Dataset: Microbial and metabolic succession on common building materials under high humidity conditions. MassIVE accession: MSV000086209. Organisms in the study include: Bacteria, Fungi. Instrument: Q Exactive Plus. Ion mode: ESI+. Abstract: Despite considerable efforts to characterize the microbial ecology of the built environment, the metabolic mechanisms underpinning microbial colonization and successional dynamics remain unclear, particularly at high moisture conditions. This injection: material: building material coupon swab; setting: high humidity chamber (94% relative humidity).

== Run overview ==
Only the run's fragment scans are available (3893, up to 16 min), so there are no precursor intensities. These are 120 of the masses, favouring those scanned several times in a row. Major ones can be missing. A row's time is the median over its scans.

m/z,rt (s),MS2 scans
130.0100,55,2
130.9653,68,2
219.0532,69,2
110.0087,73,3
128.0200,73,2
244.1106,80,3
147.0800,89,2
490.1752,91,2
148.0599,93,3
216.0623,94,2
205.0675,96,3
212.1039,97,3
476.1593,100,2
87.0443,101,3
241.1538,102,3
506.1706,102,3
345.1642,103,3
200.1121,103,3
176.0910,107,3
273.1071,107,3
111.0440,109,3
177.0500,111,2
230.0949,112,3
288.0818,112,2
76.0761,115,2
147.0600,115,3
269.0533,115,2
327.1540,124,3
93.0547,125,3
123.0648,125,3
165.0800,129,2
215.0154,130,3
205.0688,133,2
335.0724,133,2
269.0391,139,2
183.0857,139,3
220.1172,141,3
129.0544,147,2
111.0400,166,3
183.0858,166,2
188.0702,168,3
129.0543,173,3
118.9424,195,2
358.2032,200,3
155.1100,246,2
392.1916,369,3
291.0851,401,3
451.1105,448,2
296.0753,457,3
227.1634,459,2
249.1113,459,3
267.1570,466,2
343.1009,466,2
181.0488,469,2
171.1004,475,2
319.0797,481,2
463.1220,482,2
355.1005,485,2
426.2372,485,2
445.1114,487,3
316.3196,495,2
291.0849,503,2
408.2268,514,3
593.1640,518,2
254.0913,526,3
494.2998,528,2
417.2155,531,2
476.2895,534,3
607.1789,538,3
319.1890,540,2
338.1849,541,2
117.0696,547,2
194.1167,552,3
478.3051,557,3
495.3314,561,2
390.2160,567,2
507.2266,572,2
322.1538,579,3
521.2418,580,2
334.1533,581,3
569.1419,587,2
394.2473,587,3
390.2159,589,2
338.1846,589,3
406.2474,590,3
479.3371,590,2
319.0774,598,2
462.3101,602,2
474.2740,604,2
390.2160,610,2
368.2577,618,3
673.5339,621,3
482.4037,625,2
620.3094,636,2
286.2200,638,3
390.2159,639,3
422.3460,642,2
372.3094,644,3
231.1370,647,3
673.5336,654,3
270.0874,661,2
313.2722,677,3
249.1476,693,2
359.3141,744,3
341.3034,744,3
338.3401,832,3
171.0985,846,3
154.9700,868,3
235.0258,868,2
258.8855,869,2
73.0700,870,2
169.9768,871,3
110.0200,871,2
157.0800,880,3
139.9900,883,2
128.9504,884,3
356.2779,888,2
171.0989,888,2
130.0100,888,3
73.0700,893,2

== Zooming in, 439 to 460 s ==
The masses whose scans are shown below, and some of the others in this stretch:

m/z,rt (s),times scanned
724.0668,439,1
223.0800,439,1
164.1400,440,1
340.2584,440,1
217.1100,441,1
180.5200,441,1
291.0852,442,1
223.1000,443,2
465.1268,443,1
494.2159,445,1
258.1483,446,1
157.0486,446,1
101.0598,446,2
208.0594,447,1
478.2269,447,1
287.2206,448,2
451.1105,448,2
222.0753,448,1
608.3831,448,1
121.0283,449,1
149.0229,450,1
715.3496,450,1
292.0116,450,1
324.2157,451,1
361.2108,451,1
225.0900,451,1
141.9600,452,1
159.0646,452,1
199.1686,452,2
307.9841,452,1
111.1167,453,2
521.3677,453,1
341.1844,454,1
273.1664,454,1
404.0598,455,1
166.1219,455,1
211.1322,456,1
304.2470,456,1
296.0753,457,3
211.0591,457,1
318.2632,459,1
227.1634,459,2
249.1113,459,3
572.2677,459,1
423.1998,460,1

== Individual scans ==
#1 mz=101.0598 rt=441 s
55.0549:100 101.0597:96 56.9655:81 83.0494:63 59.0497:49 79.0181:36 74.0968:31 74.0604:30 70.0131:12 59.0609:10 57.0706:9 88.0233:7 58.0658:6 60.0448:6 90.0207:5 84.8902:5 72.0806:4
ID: C5H9O2+; most likely C5H8O2 as [M+H]+. No structure assigned. This scan alone may not settle the call.
Structure candidates for C5H8O2 [M+H]+, most likely first:
- Acetylacetone, CC(=O)CC(C)=O: 31%
- Gamma-Valerolactone, CC1CCC(=O)O1: 4%
- 3,3-Dimethylacrylic acid, CC(C)=CC(=O)O: 3%
- Glutaraldehyde, O=CCCCC=O: 3%
- Tiglic acid, CC=C(C)C(=O)O: 3%
- none of these: 56%
Assigned peaks:
- 55.0549 = C4H7+ loss of CH2O2
- 57.0706 = C4H9+ loss of CO2
- 59.0497 = C3H7O+ loss of C2H2O
- 83.0494 = C5H7O+ loss of H2O
- 101.0597 = C5H9O2+ (precursor)

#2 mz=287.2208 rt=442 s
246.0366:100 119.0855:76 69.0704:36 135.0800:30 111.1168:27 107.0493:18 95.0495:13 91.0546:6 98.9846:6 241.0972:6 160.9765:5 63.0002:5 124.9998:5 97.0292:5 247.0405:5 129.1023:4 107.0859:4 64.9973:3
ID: Tentative composition C16H31O4+. This scan alone may not settle the call.
Structure candidates for C16H30O4 [M+H]+, most likely first:
- 2,2,4-Trimethyl-1,3-pentadienol diisobutyrate, CC(C)C(=O)OCC(C)(C)C(OC(=O)C(C)C)C(C)C: 19%
- none of these: 81%
Assigned peaks:
- 69.0704 = C5H9+
- 91.0546 = C7H7+
- 95.0495 = C6H7O+
- 97.0292 = C5H5O2+
- 107.0493 = C7H7O+
- 111.1168 = C8H15+
- 119.0855 = C9H11+
- 135.0800 = C9H11O+

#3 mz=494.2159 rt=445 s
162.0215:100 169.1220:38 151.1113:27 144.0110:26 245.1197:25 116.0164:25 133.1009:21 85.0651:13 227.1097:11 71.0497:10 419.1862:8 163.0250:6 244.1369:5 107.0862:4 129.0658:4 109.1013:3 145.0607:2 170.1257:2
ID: C20H36N3O9S+; most likely C20H35N3O9S as [M+H]+. No structure assigned. Likely class: Carboxylic acids and derivatives.
Structure candidates for C20H35N3O9S [M+H]+, most likely first:
- NC(CCC(=O)NC(CSC(CCCCCCCO)CC(=O)O)C(=O)NCC(=O)O)C(=O)O (in silico): 18%
- none of these: 82%
Assigned peaks:
- 71.0497 = C4H7O+
- 85.0651 = C5H9O+
- 107.0862 = C8H11+
- 116.0164 = C4H6NOS+
- 129.0658 = C5H9N2O2+
- 133.1009 = C10H13+
- 144.0110 = C5H6NO2S+
- 151.1113 = C10H15O+
- 162.0215 = C5H8NO3S+
- 169.1220 = C10H17O2+
- 227.1097 = C12H19O2S+
- 244.1369 = C12H22NO2S+
- 245.1197 = C12H21O3S+
- 419.1862 = C18H31N2O7S+ loss of C2H5NO2

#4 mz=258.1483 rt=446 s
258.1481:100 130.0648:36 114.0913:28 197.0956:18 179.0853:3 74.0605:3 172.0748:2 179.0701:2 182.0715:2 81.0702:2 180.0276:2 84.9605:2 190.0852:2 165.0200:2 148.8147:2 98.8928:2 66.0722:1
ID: Composition C16H20NO2+; not identified further. Likely class: Indoles and derivatives.
Structure candidates for C16H19NO2 [M+H]+, most likely first:
- C=CCCCOC(=O)CCc1c[nH]c2ccccc12 (in silico): 11%
- none of these: 89%
Assigned peaks:
- 74.0605 = C3H8NO+
- 81.0702 = C6H9+
- 114.0913 = C6H12NO+
- 130.0648 = C9H8N+
- 172.0748 = C11H10NO+ loss of C5H10O
- 179.0853 = C14H11+
- 190.0852 = C11H12NO2+ loss of C5H8
- 197.0956 = C14H13O+ loss of C2H7NO
- 258.1481 = C16H20NO2+ (precursor)

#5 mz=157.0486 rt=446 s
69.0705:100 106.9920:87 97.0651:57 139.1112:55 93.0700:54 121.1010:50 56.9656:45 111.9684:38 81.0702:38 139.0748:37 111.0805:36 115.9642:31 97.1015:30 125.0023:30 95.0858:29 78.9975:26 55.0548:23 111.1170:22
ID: Tentative composition C7H9O4+. May be an in-source fragment. Some main peaks are unassigned, so the spectrum may be mixed.

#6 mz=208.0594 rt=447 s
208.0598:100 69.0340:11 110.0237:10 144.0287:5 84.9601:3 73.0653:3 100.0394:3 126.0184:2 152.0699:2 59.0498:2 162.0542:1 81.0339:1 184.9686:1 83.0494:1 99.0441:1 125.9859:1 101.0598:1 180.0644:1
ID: C10H10NO4+; most likely C10H9NO4 as [M+H]+. No structure assigned.
Structure candidates for C10H9NO4 [M+H]+, most likely first:
- Pyranonigrin S, CC=Cc1oc2c(c(=O)c1O)C(=O)NC2: 41%
- CC=Cc1oc2c(c(=O)c1O)NCC2=O: 4%
- none of these: 55%
Assigned peaks:
- 69.0340 = C4H5O+
- 81.0339 = C5H5O+
- 83.0494 = C5H7O+
- 99.0441 = C5H7O2+
- 100.0394 = C4H6NO2+
- 110.0237 = C5H4NO2+ loss of C5H6O2
- 126.0184 = C5H4NO3+ loss of C5H6O
- 144.0287 = C5H6NO4+ loss of C5H4
- 152.0699 = C8H10NO2+ loss of C2O2
- 162.0542 = C9H8NO2+ loss of CH2O2
- 180.0644 = C9H10NO3+ loss of CO
- 208.0598 = C10H10NO4+ (precursor)

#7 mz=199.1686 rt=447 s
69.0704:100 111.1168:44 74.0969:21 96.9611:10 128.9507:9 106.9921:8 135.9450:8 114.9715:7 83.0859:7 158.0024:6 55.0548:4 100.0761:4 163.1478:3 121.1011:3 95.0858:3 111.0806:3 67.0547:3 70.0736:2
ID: C12H23O2+; most likely C12H22O2 as [M+H]+. No structure assigned.
Assigned peaks:
- 69.0704 = C5H9+
- 83.0859 = C6H11+
- 111.1168 = C8H15+ loss of C4H8O2

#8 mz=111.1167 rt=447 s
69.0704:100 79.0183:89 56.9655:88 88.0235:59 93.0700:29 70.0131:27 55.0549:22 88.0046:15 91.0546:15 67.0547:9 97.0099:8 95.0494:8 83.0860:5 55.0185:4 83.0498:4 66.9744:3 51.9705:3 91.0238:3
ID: Composition C8H15+; not identified further. This scan alone may not settle the call. Some main peaks are unassigned, so the spectrum may be mixed.

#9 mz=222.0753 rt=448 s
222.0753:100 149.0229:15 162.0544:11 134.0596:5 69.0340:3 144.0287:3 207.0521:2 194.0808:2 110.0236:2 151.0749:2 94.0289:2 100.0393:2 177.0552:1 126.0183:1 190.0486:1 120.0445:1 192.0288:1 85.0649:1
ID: Composition C11H12NO4+; not identified further.
Assigned peaks:
- 69.0340 = C4H5O+
- 85.0649 = C5H9O+
- 94.0289 = C5H4NO+
- 100.0393 = C4H6NO2+
- 110.0236 = C5H4NO2+
- 120.0445 = C7H6NO+
- 126.0183 = C5H4NO3+ loss of C6H8O
- 134.0596 = C8H8NO+ loss of C3H4O3
- 144.0287 = C5H6NO4+ loss of C6H6
- 149.0229 = C8H5O3+ loss of C3H7NO
- 151.0749 = C9H11O2+ loss of C2HNO2
- 162.0544 = C9H8NO2+ loss of C2H4O2
- 177.0552 = C10H9O3+ loss of CH3NO
- 190.0486 = C10H8NO3+ loss of CH4O
- 192.0288 = C9H6NO4+ loss of C2H6
- 194.0808 = C10H12NO3+ loss of CO
- 207.0521 = C10H9NO4+•
- 222.0753 = C11H12NO4+ (precursor)

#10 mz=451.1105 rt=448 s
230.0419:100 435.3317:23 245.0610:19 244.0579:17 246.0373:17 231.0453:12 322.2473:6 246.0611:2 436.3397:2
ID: Tentative formulas, best first: C16H24N2O11P+ 0.35. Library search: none.

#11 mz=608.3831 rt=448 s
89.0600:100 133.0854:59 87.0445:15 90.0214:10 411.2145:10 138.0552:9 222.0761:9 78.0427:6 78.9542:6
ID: C26H54O14, seen as [M+NH4]+; assigned to HO-PEG13-OH, OCCOCCOCCOCCOCCOCCOCCOCCOCCOCCOCCOCCOCCO. Likely class: Organooxygen compounds.
Structure candidates for C26H54O14 [M+NH4]+, most likely first:
- HO-PEG13-OH, OCCOCCOCCOCCOCCOCCOCCOCCOCCOCCOCCOCCOCCO: 93%
- none of these: 7%
Assigned peaks:
- 87.0445 = C4H7O2+
- 89.0600 = C4H9O2+ (*CCOCCO)
- 133.0854 = C6H13O3+ (*CCOCCOCCO)
- 222.0761 = C11H12NO4+

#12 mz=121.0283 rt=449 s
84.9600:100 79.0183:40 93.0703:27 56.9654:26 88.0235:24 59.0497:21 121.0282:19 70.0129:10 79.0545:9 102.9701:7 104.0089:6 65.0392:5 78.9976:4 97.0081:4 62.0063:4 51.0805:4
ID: Composition C7H5O2+; not identified further. May be an in-source fragment. Some main peaks are unassigned, so the spectrum may be mixed.

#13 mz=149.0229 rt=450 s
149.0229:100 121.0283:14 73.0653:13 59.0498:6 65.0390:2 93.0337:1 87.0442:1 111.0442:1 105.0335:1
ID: Composition C8H5O3+; not identified further.

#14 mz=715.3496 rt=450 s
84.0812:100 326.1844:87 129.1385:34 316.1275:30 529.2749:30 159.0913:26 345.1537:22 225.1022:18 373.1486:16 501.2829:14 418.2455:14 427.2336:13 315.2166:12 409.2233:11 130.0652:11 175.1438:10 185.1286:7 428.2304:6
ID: Tentative composition C37H47N8O7+.
Assigned peaks:
- 84.0812 = C5H10N+
- 129.1385 = C7H17N2+
- 130.0652 = C9H8N+
- 159.0913 = C10H11N2+
- 175.1438 = C8H19N2O2+
- 185.1286 = C9H17N2O2+
- 225.1022 = C14H13N2O+
- 418.2455 = C21H32N5O4+
- 529.2749 = C26H37N6O6+

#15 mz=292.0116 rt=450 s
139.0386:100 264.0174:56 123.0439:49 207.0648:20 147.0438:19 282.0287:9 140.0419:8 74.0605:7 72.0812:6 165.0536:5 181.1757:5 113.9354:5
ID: Neutral losses: CO to 264.0174. Small ions: 123.0439 C7H7O2+, 74.0605 C3H8NO+, 72.0812 C4H10N+. Tentative formulas, best first: C9H10NO8S+ 0.27; C11H12Cl2NO4+ 0.08. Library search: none.

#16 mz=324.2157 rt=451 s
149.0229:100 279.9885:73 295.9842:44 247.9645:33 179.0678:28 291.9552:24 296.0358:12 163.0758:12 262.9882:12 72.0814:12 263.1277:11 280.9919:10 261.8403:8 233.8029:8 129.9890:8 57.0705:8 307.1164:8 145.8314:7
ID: Composition C18H30NO4+; not identified further. Some main peaks are unassigned, so the spectrum may be mixed.

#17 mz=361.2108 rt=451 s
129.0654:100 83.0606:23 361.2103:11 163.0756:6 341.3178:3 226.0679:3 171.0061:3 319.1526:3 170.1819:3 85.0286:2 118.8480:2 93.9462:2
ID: Composition C20H29N2O4+; not identified further.
Assigned peaks:
- 83.0606 = C4H7N2+
- 129.0654 = C5H9N2O2+
- 163.0756 = C10H11O2+
- 361.2103 = C20H29N2O4+ (precursor)

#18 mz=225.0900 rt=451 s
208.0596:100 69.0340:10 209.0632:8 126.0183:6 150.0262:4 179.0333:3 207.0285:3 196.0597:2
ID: Small ions: 69.0340 C4H5O+. No confident formula. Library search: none.

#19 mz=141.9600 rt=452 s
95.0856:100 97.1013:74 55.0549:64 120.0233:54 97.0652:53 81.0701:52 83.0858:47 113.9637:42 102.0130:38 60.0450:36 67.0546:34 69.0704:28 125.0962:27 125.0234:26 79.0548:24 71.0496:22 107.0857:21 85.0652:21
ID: No confident formula. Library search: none.

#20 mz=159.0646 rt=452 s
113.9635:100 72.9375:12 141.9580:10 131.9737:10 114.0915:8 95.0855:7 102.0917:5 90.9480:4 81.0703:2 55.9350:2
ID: Reads as inorganic or metal-containing ion.

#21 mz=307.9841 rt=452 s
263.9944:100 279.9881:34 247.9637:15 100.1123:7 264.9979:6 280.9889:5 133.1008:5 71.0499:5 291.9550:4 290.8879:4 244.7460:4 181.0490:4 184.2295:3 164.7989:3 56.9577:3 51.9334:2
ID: Neutral losses: CO2 to 263.9944, C2H4O2 to 247.9637. Small ions: 100.1123 C6H14N+. No confident formula. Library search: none.

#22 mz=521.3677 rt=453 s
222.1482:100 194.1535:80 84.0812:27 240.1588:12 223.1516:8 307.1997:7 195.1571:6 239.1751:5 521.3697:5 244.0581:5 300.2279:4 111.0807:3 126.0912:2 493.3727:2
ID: Small ions: 84.0812 C5H10N+. Often a marker: 84.0812 (lysine or pipecolate immonium); isomers are possible. Tentative formulas, best first: C28H49N4O5+ 0.13. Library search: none.

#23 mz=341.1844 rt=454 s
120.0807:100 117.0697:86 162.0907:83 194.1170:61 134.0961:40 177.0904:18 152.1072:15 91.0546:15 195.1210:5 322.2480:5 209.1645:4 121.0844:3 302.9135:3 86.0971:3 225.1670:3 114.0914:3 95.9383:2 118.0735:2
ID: C20H25N2O3+; most likely C20H24N2O3 as [M+H]+. No structure assigned.
Structure candidates for C20H24N2O3 [M+H]+, most likely first:
- CC(=O)OCC(Cc1ccccc1)NC(=O)C(N)Cc1ccccc1: 44%
- N-acetyl-l-phenylalanyl-l-phenylalaninol, CC(=O)NC(Cc1ccccc1)C(=O)NC(CO)Cc1ccccc1: 4%
- none of these: 52%
Assigned peaks:
- 91.0546 = C7H7+
- 117.0697 = C9H9+
- 120.0807 = C8H10N+
- 134.0961 = C9H12N+
- 152.1072 = C9H14NO+
- 162.0907 = C10H12NO+
- 177.0904 = C11H13O2+
- 194.1170 = C11H16NO2+

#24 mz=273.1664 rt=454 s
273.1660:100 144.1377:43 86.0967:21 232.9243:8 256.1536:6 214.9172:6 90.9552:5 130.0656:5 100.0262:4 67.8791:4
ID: No confident formula. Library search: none.

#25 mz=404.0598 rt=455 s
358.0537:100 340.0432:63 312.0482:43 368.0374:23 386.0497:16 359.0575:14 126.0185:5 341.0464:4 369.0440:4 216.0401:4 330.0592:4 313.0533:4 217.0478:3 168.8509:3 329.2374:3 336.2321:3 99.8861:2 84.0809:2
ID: Neutral losses: H2O to 386.0497, CH2O2 to 358.0537, CH2O2 + H2O to 340.0432. Small ions: 126.0185 C5H4NO3+. Tentative formulas, best first: C19H15FNO6S+ 0.18. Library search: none.

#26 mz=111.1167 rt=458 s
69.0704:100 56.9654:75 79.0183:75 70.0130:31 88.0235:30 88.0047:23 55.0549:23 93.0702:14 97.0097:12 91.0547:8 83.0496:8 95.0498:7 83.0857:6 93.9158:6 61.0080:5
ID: Composition C8H15+; not identified further. This scan alone may not settle the call.

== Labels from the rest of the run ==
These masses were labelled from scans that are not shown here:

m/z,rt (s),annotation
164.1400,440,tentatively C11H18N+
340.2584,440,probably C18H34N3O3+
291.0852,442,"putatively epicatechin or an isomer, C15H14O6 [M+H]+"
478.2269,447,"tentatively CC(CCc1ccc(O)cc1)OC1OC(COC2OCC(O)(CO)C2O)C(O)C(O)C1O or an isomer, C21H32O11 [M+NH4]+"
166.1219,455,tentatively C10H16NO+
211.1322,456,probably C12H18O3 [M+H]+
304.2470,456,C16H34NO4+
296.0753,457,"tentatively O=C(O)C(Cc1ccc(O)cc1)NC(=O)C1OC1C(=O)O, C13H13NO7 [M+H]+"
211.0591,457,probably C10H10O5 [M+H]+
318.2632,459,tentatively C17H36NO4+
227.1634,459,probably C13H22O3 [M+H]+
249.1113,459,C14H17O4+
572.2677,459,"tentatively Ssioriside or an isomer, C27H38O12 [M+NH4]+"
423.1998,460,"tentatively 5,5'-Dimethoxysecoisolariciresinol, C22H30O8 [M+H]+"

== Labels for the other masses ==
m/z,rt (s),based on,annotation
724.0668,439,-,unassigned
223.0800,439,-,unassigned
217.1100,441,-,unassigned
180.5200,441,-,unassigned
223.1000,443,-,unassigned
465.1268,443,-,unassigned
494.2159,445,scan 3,probably C20H35N3O9S [M+H]+
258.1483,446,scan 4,C16H20NO2+
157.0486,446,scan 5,tentatively C7H9O4+ (the spectrum may be mixed)
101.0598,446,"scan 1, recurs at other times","probably C5H8O2 [M+H]+ (perhaps background, or a peak's tail)"
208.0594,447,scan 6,probably C10H9NO4 [M+H]+
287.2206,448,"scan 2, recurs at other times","tentatively C16H31O4+ (perhaps background, or a peak's tail)"
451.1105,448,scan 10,unassigned
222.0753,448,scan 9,C11H12NO4+
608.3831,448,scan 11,"HO-PEG13-OH, C26H54O14 [M+NH4]+, usually a lab contaminant"
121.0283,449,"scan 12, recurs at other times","probably C7H5O2+ (the spectrum may be mixed) (perhaps background, or a peak's tail)"
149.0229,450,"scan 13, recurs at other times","probably C8H5O3+ (perhaps background, or a peak's tail)"
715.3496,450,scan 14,tentatively C37H47N8O7+
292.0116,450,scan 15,unassigned
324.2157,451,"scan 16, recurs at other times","probably C18H30NO4+ (the spectrum may be mixed) (perhaps background, or a peak's tail)"
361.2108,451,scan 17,C20H29N2O4+
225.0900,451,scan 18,unassigned
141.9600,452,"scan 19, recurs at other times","unassigned (perhaps background, or a peak's tail)"
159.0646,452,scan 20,probably an inorganic or metal-containing ion
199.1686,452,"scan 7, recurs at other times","probably C12H22O2 [M+H]+ (perhaps background, or a peak's tail)"
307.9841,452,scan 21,unassigned
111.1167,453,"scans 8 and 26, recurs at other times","probably C8H15+ (the spectrum may be mixed) (perhaps background, or a peak's tail)"
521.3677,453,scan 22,unassigned
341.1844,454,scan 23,probably C20H24N2O3 [M+H]+
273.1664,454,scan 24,unassigned
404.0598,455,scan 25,unassigned